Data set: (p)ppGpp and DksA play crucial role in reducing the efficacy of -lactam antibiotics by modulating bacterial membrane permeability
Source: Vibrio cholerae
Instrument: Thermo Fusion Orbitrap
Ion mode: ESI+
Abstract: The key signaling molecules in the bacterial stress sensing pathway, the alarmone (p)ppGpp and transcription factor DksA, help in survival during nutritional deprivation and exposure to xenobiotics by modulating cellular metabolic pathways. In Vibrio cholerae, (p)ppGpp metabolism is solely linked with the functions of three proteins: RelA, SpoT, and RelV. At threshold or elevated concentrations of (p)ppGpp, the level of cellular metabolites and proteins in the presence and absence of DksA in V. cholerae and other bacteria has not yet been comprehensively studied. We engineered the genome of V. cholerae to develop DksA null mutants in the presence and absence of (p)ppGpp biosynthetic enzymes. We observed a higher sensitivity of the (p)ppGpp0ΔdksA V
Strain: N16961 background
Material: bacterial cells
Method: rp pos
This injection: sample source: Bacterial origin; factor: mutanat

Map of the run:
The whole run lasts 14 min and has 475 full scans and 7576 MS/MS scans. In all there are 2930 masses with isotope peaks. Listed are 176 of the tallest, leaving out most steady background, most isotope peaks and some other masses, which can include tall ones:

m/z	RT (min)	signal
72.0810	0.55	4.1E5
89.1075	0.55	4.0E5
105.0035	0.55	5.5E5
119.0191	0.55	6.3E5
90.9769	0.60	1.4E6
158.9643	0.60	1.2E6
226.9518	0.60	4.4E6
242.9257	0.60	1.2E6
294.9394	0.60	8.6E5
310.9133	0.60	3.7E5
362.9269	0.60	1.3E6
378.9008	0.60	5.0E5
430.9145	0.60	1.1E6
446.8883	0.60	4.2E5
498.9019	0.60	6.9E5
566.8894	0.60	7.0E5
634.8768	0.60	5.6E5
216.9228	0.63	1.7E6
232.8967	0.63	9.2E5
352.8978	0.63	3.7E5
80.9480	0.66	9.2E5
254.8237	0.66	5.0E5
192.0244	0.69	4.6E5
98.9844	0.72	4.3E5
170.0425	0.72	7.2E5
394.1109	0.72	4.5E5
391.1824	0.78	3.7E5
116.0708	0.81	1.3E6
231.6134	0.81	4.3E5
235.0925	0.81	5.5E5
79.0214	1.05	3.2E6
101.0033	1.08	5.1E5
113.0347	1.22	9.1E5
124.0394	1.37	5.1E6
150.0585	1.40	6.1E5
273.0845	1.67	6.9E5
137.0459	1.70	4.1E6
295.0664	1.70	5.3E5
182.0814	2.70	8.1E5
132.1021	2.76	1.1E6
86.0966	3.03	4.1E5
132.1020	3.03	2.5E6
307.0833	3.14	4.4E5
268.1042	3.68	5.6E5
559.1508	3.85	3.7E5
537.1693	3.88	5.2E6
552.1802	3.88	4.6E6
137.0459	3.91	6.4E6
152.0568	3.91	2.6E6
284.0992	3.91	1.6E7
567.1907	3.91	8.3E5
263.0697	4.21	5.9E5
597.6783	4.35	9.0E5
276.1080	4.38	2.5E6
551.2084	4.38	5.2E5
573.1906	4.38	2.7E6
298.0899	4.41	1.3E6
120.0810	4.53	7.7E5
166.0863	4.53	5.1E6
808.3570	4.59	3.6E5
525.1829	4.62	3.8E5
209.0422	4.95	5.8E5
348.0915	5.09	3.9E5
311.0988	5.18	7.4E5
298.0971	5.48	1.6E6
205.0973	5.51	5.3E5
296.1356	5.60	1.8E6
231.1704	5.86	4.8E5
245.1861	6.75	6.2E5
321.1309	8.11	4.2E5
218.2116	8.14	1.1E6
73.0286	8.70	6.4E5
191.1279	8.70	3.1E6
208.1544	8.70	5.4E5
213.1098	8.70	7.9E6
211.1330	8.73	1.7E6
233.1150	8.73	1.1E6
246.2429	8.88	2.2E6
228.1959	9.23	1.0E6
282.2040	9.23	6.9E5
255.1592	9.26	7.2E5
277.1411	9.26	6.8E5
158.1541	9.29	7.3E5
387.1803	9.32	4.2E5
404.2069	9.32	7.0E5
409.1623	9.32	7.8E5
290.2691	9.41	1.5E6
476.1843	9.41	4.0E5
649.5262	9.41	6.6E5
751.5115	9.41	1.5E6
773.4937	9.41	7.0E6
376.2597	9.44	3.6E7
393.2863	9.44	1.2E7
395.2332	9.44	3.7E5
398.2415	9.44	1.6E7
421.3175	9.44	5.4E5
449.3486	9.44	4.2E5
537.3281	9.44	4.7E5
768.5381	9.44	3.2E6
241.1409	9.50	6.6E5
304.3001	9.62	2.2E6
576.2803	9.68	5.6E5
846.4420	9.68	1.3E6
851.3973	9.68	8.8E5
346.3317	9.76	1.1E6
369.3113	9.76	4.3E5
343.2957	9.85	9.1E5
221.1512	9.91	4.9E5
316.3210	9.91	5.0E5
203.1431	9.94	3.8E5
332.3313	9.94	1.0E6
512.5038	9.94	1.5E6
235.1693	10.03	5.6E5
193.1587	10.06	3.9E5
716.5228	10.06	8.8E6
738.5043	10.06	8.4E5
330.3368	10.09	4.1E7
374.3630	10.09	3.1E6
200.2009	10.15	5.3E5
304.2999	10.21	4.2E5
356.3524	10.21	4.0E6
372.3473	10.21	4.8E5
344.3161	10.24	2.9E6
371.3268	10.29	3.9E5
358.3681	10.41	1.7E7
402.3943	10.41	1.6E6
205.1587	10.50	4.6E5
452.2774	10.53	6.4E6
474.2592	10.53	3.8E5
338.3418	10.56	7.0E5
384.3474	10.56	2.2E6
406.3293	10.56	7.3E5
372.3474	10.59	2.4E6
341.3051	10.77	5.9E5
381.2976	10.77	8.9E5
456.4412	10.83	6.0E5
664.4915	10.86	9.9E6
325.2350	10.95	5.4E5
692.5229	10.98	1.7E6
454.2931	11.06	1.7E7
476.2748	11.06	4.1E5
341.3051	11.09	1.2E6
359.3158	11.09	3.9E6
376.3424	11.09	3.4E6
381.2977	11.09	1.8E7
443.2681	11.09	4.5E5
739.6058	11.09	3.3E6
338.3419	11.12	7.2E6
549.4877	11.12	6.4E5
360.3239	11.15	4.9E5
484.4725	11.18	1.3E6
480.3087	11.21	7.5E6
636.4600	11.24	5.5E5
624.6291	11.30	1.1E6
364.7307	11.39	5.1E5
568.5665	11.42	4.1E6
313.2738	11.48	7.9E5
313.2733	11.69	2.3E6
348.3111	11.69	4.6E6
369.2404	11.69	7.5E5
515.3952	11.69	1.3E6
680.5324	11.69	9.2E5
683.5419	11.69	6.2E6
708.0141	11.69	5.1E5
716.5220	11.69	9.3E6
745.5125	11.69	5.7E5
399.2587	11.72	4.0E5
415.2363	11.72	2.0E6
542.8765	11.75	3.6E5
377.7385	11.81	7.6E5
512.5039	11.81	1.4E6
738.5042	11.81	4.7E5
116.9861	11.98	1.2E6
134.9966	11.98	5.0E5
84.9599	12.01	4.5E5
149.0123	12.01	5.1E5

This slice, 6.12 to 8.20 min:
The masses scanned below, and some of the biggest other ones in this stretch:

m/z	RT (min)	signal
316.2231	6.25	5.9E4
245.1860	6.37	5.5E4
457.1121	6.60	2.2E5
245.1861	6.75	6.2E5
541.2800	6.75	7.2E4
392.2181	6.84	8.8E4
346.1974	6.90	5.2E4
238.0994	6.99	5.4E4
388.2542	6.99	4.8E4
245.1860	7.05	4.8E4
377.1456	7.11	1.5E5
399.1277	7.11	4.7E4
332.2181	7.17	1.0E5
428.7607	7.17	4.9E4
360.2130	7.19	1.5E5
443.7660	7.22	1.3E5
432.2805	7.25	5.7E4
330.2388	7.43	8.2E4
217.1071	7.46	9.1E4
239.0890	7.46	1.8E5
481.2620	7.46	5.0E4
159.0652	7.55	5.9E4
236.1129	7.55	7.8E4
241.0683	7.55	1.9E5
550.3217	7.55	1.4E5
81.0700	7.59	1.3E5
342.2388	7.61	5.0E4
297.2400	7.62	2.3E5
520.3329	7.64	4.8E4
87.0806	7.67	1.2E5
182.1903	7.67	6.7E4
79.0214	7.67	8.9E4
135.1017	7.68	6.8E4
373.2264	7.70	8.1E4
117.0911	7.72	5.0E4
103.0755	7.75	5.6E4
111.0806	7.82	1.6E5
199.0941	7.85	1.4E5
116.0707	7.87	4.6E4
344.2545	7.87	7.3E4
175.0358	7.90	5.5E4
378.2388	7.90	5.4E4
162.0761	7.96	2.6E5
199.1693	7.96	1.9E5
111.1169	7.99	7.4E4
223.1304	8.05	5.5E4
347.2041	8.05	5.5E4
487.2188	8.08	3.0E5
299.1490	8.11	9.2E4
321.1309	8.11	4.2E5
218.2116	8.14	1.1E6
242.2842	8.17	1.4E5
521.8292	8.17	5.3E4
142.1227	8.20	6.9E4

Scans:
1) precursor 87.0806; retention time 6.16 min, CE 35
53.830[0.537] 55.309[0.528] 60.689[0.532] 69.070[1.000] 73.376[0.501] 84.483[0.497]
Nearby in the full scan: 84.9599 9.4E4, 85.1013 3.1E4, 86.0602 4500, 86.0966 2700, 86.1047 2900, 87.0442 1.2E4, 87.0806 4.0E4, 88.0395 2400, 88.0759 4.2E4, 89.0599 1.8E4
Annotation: The ion is C5H11O+. This scan alone may not settle the call. Some main peaks are unassigned, so the spectrum may be mixed.

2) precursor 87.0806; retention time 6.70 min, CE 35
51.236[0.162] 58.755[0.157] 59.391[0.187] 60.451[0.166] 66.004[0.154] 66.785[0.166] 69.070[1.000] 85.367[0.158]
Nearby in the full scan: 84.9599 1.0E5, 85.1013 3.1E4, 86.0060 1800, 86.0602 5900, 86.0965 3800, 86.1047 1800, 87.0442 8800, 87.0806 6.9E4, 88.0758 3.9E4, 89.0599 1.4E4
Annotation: Ion C5H11O+, likely [M+H]+ of C5H10O; structure open.

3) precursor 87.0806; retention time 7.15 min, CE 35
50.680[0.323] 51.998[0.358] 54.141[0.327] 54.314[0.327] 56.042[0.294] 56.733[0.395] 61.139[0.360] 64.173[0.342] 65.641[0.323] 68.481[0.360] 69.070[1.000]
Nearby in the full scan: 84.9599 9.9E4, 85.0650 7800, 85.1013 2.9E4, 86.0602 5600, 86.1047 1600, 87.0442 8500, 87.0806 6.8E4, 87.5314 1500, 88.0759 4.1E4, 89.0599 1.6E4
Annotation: Ion C5H11O+, likely [M+H]+ of C5H10O; structure open. Some main peaks are unassigned, so the spectrum may be mixed.

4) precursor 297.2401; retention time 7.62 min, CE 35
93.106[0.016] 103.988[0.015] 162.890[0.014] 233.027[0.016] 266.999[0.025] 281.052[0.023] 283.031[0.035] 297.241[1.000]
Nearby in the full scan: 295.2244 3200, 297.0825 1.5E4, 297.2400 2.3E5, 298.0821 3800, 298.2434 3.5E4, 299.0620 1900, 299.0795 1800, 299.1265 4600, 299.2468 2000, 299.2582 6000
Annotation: Reads as siloxane background ion. This scan alone may not settle the call.

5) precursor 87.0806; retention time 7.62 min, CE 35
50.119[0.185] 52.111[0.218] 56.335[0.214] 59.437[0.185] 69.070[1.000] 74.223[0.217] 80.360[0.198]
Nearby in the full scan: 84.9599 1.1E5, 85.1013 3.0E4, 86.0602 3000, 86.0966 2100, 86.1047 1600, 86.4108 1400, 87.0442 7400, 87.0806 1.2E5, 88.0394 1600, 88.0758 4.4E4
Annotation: The ion is C5H11O+. This scan alone may not settle the call. Some main peaks are unassigned, so the spectrum may be mixed.

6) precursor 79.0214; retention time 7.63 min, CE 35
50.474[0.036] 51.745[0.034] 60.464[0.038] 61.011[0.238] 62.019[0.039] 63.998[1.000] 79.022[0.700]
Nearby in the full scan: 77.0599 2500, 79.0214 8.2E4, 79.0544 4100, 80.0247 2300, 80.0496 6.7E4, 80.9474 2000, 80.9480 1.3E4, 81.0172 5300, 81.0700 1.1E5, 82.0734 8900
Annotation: Best structure, with high confidence: Dimethyl sulfoxide, C[S+](C)[O-] (C2H6OS, [M+H]+).
Peaks: 61.011 C2H5S+ (H2O lost) | 79.022 C2H7OS+ (precursor)
Ranked candidates for C2H6OS [M+H]+: Dimethyl sulfoxide, C[S+](C)[O-] (0.90) | something else (0.10)

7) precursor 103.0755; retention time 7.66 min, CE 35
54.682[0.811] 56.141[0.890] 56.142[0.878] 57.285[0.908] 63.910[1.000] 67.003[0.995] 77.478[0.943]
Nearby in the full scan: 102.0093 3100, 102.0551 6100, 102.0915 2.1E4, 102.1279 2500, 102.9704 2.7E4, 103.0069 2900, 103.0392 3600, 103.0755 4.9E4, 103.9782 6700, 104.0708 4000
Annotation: The ion is C5H11O2+. This scan alone may not settle the call. Some main peaks are unassigned, so the spectrum may be mixed.

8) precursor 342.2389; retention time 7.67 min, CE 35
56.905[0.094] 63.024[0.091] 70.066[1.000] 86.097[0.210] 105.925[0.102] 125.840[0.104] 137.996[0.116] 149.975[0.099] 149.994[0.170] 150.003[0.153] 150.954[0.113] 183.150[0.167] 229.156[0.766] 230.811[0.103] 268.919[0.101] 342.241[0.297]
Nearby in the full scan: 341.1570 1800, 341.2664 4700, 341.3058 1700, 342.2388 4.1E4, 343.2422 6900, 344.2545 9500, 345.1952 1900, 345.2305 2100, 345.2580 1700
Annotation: [M+H]+ of C17H31N3O4; a weak lead is diprotin A, CCC(C)C(N)C(=O)N1CCCC1C(=O)NC(C(=O)O)C(C)CC or something close to it. Class: Carboxylic acids and derivatives.
Peaks: 63.024 C5H3+ | 70.066 C4H8N+ | 86.097 C5H12N+ | 183.150 C10H19N2O+ | 229.156 C11H21N2O3+ | 342.241 C17H32N3O4+ (precursor)

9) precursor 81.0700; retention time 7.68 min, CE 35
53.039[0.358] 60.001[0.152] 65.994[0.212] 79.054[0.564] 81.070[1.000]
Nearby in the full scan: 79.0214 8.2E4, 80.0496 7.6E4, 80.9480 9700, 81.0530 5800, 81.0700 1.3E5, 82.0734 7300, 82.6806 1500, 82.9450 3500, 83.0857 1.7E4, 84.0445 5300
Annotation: The ion is C6H9+. This scan alone may not settle the call.

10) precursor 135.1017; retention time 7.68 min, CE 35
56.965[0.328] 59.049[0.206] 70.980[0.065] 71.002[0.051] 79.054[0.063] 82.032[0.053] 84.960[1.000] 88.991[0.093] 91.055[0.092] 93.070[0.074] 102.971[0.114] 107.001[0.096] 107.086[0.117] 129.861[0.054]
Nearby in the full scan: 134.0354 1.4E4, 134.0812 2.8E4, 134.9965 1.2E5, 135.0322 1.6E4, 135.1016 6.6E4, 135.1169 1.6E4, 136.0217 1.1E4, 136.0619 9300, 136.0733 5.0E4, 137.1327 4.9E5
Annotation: Ion formula probably C6H15O3+. Some main peaks are unassigned, so the spectrum may be mixed. The spectrum may be mixed.

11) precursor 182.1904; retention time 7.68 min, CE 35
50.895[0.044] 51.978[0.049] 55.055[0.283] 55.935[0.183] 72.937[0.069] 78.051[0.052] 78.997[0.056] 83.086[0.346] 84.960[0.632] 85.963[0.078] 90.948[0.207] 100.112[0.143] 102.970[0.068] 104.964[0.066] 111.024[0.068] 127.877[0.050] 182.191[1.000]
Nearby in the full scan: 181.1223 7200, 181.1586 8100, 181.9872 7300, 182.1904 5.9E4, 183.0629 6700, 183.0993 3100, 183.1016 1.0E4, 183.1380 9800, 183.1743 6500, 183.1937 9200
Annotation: The ion is C12H24N+.

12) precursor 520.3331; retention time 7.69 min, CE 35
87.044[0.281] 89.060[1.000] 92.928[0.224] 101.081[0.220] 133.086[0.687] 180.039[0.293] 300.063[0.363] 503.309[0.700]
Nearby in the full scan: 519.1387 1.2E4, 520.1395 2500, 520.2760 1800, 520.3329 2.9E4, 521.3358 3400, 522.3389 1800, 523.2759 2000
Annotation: Tentatively undecaethylene glycol, OCCOCCOCCOCCOCCOCCOCCOCCOCCOCCOCCO (C22H46O12, [M+NH4]+). Class: Organooxygen compounds.
Peaks: 87.044 C4H7O2+ | 89.060 C4H9O2+ | 133.086 C6H13O3+ | 503.309 C22H47O12+ (NH3 lost)
Ranked candidates for C22H46O12 [M+NH4]+: undecaethylene glycol, OCCOCCOCCOCCOCCOCCOCCOCCOCCOCCOCCO (0.55) | something else (0.45)

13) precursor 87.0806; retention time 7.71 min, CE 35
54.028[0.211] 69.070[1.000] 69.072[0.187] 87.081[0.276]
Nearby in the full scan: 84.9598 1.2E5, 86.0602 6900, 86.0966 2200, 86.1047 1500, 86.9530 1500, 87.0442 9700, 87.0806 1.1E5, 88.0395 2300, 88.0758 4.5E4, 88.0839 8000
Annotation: Ion C5H11O+, likely [M+H]+ of C5H10O; structure open.
Peaks: 69.070 C5H9+ (H2O lost) | 87.081 C5H11O+ (precursor)
Ranked candidates for C5H10O [M+H]+: Cyclopentanol, OC1CCCC1 (0.33) | 2-methyl-3-buten-2-ol, C=CC(C)(C)O (0.05) | 2-Methyltetrahydrofuran, CC1CCCO1 (0.03) | something else (0.59)

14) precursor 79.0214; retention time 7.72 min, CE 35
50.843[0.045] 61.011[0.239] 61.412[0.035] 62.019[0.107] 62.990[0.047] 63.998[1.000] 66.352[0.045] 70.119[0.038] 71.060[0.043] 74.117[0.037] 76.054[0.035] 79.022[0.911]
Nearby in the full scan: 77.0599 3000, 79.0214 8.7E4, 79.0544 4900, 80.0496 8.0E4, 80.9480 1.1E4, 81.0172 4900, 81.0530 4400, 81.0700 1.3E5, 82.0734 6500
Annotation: Best structure, with high confidence: Dimethyl sulfoxide, C[S+](C)[O-] (C2H6OS, [M+H]+).
Peaks: 61.011 C2H5S+ (H2O lost) | 62.990 CH3OS+ (CH4 lost) | 79.022 C2H7OS+ (precursor)
Ranked candidates for C2H6OS [M+H]+: Dimethyl sulfoxide, C[S+](C)[O-] (0.90) | something else (0.10)

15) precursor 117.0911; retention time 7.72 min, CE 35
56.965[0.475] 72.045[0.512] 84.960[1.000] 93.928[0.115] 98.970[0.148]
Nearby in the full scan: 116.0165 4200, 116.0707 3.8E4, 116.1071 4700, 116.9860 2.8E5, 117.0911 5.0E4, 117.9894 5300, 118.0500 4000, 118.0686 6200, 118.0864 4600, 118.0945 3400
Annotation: Ion C6H13O2+, likely [M+H]+ of C6H12O2; structure open. Some main peaks are unassigned, so the spectrum may be mixed. The spectrum may be mixed.

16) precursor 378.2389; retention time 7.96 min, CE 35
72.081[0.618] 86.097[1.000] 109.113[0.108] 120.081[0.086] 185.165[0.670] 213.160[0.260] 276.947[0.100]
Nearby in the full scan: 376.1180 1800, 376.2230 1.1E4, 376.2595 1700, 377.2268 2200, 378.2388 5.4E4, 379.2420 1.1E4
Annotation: Ion C20H32N3O4+, likely [M+H]+ of C20H31N3O4; structure open. Class: Polypeptides.
Peaks: 72.081 C4H10N+ | 86.097 C5H12N+ | 120.081 C8H10N+ | 185.165 C10H21N2O+ | 213.160 C11H21N2O2+
Ranked candidates for C20H31N3O4 [M+H]+: Ile-Val-Phe, CCC(C)C(N)C(=O)NC(C(=O)NC(Cc1ccccc1)C(=O)O)C(C)C (0.44) | Leu-Val-Phe, CC(C)CC(N)C(=O)NC(C(=O)NC(Cc1ccccc1)C(=O)O)C(C)C (0.04) | Val-Ile-Phe, CCC(C)C(NC(=O)C(N)C(C)C)C(=O)NC(Cc1ccccc1)C(=O)O (0.03) | something else (0.49)

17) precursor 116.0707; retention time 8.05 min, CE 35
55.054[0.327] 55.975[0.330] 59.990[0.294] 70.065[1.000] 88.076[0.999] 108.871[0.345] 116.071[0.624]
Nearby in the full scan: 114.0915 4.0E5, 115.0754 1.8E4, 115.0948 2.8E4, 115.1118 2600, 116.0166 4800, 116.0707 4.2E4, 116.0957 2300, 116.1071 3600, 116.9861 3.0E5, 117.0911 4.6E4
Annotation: The ion is C5H10NO2+.
Peaks: 55.054 C4H7+ (CH3NO2 lost) | 70.065 C4H8N+ (CH2O2 lost) | 88.076 C4H10NO+ (CO lost) | 116.071 C5H10NO2+ (precursor)
Ranked candidates: N-Formylmorpholine, O=CN1CCOCC1 as [M+H]+ (0.09) | N-Lactoyl ethanolamine, CC(O)C(=O)NCCO as [M+H-H2O]+ (0.07) | something else (0.84)

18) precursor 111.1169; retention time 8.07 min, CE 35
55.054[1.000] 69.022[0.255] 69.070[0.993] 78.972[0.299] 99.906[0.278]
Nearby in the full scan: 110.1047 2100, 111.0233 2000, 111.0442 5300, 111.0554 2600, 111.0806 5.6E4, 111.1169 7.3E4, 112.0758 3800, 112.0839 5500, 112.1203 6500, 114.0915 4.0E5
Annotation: The ion is C8H15+.
Peaks: 55.054 C4H7+ (C4H8 lost) | 69.070 C5H9+ (C3H6 lost)

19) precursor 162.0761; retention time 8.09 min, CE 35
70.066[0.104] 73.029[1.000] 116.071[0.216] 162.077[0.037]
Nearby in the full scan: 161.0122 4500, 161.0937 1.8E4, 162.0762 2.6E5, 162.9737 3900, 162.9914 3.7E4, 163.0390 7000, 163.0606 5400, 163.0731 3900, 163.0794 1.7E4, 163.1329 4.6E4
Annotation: The ion is C6H12NO4+.
Peaks: 70.066 C4H8N+ (C2H4O4 lost) | 73.029 C3H5O2+ (C3H7NO2 lost) | 116.071 C5H10NO2+ (CH2O2 lost) | 162.077 C6H12NO4+ (precursor)

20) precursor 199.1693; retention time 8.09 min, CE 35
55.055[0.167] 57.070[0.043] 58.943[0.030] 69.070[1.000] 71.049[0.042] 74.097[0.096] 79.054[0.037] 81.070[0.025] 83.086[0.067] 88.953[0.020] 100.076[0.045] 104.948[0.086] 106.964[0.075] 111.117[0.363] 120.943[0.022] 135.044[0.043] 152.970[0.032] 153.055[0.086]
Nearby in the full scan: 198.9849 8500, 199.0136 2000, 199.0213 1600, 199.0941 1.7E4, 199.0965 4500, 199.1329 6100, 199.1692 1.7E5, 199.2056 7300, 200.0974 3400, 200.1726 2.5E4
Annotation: The ion is C12H23O2+.
Peaks: 55.055 C4H7+ | 57.070 C4H9+ | 69.070 C5H9+ | 71.049 C4H7O+ | 83.086 C6H11+ | 111.117 C8H15+ (C4H8O2 lost)

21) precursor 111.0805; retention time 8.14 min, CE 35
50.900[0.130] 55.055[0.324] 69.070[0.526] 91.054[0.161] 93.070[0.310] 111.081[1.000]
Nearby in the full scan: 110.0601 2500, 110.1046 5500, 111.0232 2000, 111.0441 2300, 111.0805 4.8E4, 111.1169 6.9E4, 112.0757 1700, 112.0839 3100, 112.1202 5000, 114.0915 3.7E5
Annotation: The ion is C7H11O+.
Peaks: 55.055 C4H7+ (C3H4O lost) | 69.070 C5H9+ (C2H2O lost) | 93.070 C7H9+ (H2O lost) | 111.081 C7H11O+ (precursor)
Ranked candidates for C7H10O [M+H]+: 3,5-dimethylcyclopenta-1,4-dien-1-ol, CC1=CC(C)C=C1O (0.13) | 1-(2-methyl-2-bicyclo[1.1.0]butanyl)ethanone, CC(=O)C1(C)C2CC21 (0.06) | 4,5-dimethylcyclopenta-1,3-dien-1-ol, CC1=CC=C(O)C1C (0.04) | something else (0.77)

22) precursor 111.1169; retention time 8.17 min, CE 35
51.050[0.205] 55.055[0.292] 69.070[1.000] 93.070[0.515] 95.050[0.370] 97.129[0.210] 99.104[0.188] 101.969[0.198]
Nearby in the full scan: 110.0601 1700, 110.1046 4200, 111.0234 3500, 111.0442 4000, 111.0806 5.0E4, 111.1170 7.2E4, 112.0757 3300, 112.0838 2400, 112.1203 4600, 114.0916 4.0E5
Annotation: The ion is C8H15+. This scan alone may not settle the call.

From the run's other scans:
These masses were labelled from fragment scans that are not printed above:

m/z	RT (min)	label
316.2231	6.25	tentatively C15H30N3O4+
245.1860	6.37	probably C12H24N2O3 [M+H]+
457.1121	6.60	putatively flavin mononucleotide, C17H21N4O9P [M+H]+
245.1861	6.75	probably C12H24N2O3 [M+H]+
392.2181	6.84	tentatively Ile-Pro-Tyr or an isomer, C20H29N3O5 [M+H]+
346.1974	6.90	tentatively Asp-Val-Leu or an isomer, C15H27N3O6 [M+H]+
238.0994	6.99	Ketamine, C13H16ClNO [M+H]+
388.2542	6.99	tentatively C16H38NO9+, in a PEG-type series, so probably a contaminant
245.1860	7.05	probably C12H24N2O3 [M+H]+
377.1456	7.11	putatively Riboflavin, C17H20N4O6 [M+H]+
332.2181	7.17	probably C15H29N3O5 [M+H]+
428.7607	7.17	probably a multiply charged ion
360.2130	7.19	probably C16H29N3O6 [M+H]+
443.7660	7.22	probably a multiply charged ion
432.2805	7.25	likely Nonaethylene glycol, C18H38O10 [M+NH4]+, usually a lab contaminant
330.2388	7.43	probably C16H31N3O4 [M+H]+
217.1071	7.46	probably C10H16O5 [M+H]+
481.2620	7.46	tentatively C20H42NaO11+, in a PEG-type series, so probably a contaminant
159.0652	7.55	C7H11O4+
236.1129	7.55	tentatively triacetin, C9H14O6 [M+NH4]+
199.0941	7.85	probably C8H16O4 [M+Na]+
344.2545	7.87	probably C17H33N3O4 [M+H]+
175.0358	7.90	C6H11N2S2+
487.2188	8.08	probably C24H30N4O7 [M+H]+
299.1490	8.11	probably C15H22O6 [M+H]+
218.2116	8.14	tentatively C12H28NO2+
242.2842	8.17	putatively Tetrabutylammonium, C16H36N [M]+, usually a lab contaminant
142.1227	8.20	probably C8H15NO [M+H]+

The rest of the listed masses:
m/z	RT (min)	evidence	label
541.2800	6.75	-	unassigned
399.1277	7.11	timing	probably [M+Na]+ of the molecule that gives 377.1456 (putatively Riboflavin)
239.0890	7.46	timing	probably [M+Na]+ of the molecule that gives 217.1071 (C10H16O5)
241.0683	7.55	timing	probably [M+Na]+ of the molecule that gives 236.1129 (tentatively triacetin)
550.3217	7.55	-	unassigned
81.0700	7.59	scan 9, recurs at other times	probably C6H9+ (perhaps background, or a peak's tail)
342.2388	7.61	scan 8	tentatively diprotin A or an isomer, C17H31N3O4 [M+H]+
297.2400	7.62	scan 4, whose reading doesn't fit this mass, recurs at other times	unassigned (perhaps background, or a peak's tail)
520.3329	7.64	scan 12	tentatively undecaethylene glycol, C22H46O12 [M+NH4]+, usually a lab contaminant
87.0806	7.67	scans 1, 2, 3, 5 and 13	probably C5H10O [M+H]+
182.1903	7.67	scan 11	probably C12H24N+
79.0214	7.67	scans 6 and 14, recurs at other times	Dimethyl sulfoxide, C2H6OS [M+H]+, usually a lab contaminant (perhaps background, or a peak's tail)
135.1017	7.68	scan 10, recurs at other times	tentatively C6H15O3+ (the spectrum may be mixed) (perhaps background, or a peak's tail)
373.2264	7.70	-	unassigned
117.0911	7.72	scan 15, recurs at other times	probably C6H12O2 [M+H]+ (the spectrum may be mixed) (perhaps background, or a peak's tail)
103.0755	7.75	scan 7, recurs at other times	probably C5H11O2+ (the spectrum may be mixed) (perhaps background, or a peak's tail)
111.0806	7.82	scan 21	C7H11O+
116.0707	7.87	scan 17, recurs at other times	C5H10NO2+ (perhaps background, or a peak's tail)
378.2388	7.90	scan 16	probably C20H31N3O4 [M+H]+
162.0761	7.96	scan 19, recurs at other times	C6H12NO4+ (perhaps background, or a peak's tail)
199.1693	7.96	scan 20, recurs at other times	C12H23O2+ (perhaps background, or a peak's tail)
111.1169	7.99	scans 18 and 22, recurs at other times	C8H15+ (perhaps background, or a peak's tail)
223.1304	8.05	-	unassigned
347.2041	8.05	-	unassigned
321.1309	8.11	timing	probably [M+Na]+ of the molecule that gives 299.1490 (C15H22O6)
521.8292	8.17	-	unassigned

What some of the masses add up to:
- At 7.11 min, 2 masses probably come from one molecule, putatively Riboflavin (C17H20N4O6): 377.1456 [M+H]+ and 399.1277 [M+Na]+.
- At 7.46 min, 2 masses probably come from one molecule, C10H16O5: 217.1071 [M+H]+ and 239.0890 [M+Na]+.
- At 7.55 min, 2 masses probably come from one molecule, tentatively triacetin (C9H14O6): 236.1129 [M+NH4]+ and 241.0683 [M+Na]+.
- At 8.11 min, 2 masses probably come from one molecule, C15H22O6: 299.1490 [M+H]+ and 321.1309 [M+Na]+.